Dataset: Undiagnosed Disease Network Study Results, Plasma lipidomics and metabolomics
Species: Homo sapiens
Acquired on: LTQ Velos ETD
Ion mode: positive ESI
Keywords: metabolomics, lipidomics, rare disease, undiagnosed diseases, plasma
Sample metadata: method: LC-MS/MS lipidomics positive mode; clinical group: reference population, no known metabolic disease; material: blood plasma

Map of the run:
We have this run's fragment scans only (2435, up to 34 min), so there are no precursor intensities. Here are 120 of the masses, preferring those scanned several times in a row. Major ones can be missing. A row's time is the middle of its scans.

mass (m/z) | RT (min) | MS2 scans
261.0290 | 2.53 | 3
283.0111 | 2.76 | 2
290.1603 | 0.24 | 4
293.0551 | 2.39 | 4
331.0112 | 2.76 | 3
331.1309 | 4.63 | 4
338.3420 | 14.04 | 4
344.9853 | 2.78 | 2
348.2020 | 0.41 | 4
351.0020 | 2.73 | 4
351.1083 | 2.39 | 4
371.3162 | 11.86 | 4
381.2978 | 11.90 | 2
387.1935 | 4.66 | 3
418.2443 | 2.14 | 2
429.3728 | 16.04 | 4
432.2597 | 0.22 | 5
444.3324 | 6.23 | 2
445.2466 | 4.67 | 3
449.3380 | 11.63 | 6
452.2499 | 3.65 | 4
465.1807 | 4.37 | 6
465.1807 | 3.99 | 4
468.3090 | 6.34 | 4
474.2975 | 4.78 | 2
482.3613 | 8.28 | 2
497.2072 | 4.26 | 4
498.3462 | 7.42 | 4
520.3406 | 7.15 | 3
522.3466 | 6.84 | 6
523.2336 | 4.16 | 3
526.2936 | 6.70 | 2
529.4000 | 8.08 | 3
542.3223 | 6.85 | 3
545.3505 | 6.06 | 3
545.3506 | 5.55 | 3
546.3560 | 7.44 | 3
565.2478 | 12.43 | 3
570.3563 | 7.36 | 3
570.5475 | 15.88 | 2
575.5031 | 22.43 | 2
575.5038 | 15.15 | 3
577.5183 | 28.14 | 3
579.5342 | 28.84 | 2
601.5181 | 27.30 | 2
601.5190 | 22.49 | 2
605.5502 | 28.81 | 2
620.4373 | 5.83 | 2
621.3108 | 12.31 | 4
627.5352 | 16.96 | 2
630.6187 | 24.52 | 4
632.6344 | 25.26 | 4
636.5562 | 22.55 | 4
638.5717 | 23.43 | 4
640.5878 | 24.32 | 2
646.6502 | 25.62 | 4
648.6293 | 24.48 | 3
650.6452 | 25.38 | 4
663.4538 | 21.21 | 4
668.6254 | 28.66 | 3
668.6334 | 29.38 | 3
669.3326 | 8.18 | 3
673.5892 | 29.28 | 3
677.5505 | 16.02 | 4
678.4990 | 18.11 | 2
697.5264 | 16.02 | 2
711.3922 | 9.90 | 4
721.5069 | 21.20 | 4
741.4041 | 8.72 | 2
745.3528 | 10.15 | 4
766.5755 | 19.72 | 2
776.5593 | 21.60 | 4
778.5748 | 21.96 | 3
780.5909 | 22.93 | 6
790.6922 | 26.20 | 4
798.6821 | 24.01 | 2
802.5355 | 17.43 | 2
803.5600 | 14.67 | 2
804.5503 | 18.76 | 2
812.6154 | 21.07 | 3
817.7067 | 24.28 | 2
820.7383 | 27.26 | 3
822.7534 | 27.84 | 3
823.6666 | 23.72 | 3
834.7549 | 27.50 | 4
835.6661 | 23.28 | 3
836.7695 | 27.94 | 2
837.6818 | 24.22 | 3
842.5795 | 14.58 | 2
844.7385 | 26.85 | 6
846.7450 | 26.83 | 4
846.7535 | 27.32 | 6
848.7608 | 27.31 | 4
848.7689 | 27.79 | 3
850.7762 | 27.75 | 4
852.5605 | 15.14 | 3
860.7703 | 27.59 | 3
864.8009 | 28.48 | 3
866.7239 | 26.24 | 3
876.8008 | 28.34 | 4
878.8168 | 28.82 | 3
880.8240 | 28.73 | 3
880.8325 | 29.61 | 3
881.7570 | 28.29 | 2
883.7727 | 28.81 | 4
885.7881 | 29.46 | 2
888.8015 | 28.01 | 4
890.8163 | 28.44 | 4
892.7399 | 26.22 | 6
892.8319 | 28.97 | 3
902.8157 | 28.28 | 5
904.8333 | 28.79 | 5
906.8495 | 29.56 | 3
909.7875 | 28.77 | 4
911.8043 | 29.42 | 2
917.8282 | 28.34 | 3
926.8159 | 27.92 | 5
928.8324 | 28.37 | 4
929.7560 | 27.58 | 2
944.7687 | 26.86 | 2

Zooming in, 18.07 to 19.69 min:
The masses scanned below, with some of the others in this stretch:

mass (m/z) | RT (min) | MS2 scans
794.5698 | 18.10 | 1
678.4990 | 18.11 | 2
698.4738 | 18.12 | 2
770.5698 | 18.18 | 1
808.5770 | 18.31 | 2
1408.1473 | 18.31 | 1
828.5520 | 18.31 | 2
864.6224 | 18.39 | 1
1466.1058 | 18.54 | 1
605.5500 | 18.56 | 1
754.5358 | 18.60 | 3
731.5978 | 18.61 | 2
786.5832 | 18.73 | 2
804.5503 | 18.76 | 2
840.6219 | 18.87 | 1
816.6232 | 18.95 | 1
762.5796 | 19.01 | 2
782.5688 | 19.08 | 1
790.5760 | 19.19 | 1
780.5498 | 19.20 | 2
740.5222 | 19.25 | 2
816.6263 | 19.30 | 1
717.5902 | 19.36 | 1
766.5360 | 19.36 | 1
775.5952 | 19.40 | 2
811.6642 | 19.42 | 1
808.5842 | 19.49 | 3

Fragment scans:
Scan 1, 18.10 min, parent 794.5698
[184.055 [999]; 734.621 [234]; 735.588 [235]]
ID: Tentative composition C45H81NO8P+. A better scan would help confirm this. Much of the strong signal is not assigned to this ion.

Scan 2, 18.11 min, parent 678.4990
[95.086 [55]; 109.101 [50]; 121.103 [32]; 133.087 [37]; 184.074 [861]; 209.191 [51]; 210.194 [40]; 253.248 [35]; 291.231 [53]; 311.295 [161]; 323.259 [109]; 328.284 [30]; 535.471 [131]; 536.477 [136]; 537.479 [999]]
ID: Tentative composition C36H71NO8P+. What was isolated is the M+2 isotope of that ion.

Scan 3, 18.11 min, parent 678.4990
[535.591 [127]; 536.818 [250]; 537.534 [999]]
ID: Reads as inorganic or metal-containing ion. A better scan would help confirm this.

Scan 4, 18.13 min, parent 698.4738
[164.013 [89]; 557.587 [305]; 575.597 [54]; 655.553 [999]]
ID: Tentative composition C36H70NNaO8P+. Much of the strong signal is not assigned to this ion.

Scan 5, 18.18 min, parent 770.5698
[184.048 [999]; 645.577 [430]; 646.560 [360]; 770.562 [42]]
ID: Tentative composition C43H81NO8P+.

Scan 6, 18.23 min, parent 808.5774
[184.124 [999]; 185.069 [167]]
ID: Tentative composition C46H81NO8P+. What was isolated is the M+2 isotope of that ion.

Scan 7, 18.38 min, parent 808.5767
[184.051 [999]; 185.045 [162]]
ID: Tentative composition C46H81NO8P+. What was isolated is the M+2 isotope of that ion.

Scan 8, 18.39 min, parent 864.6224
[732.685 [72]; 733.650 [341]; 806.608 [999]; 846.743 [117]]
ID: Tentative composition C46H88NO13+. What was isolated is the M+2 isotope of that ion.

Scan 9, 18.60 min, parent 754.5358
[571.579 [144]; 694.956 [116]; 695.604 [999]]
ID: Tentative composition C40H78NNaO8P+. Much of the strong signal is not assigned to this ion.

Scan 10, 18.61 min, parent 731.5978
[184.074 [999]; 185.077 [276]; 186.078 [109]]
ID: A weak lead: SM 36:2;O2, C41H81N2O6P, [M+H]+. What was isolated is the M+2 isotope of that ion.

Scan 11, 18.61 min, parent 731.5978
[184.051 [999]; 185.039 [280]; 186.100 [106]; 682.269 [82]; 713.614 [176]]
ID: A weak lead: SM 36:2;O2, C41H81N2O6P, [M+H]+. What was isolated is the M+2 isotope of that ion.

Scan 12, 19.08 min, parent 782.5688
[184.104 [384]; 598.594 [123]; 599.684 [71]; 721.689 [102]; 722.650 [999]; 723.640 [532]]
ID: Tentative composition C44H81NO8P+. Much of the strong signal is not assigned to this ion.

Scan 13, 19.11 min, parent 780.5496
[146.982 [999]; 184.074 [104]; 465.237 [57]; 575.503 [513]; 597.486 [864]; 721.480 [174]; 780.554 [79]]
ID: Ion C42H80NNaO8P+, likely [M+Na]+ of C42H80NO8P; structure open. Class: Glycerophospholipids.
Assigned peaks: 780.554 = precursor; 721.480 = C39H71NaO8P+ (C3H9N lost); 465.237 = C23H39NaO6P+; 146.982 = C2H5NaO4P+

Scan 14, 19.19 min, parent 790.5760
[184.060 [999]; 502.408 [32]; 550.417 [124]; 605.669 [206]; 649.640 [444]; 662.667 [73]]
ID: Ion C46H81NO7P+, likely [M+H]+ of C46H80NO7P; structure open. A better scan would help confirm this.
Assigned peaks: 550.417 = C33H59O4P+•; 184.060 = C8H10NO4+

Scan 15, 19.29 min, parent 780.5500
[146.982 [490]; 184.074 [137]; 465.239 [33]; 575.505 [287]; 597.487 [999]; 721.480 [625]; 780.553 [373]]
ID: Ion C42H80NNaO8P+, likely [M+Na]+ of C42H80NO8P; structure open.
Assigned peaks: 780.553 = precursor; 721.480 = C39H71NaO8P+ (C3H9N lost); 575.505 = C37H67O4+; 146.982 = C2H5NaO4P+

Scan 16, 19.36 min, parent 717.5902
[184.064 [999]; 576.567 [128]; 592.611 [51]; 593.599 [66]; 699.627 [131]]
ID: Tentative composition C40H82N2O6P+.

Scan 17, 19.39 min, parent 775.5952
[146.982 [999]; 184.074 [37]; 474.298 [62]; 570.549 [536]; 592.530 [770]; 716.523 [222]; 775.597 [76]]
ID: Tentative composition C42H84N2O8P+. A better scan would help confirm this.
Assigned peaks: 775.597 = precursor; 716.523 = C39H75NO8P+ (C3H9N lost); 592.530 = C37H70NO4+; 474.298 = C24H45NO6P+

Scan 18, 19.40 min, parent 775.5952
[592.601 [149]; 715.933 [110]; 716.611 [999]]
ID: Tentative composition C42H84N2O8P+.

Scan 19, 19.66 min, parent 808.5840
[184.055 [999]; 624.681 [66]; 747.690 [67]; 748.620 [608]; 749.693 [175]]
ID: Tentative composition C46H83NO8P+. A better scan would help confirm this. Much of the strong signal is not assigned to this ion.

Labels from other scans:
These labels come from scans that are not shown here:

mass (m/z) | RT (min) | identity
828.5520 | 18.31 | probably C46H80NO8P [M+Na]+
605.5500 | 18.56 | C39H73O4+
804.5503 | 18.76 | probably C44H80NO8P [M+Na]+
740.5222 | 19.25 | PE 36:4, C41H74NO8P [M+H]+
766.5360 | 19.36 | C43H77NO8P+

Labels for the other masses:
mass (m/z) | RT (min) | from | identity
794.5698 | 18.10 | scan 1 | tentatively C45H81NO8P+ (the spectrum may be mixed)
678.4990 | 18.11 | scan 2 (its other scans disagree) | perhaps an isotope peak of C36H71NO8P+
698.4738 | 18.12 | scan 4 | tentatively C36H70NNaO8P+ (the spectrum may be mixed)
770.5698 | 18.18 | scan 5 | tentatively C43H81NO8P+
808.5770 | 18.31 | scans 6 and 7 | perhaps an isotope peak of C46H81NO8P+
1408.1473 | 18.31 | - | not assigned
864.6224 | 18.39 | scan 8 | perhaps an isotope peak of C46H88NO13+
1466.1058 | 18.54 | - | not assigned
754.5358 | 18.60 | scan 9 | tentatively C40H78NNaO8P+ (the spectrum may be mixed)
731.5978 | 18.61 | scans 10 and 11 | perhaps an isotope peak of C41H82N2O6P+
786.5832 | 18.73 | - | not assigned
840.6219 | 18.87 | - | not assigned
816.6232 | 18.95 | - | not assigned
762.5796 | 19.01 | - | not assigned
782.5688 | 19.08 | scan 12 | tentatively C44H81NO8P+ (the spectrum may be mixed)
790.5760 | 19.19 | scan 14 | probably C46H80NO7P [M+H]+
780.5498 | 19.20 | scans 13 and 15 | probably C42H80NO8P [M+Na]+
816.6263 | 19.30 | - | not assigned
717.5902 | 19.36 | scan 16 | tentatively C40H82N2O6P+
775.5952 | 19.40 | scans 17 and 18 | tentatively C42H84N2O8P+
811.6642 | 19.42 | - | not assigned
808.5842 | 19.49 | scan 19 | tentatively C46H83NO8P+ (the spectrum may be mixed)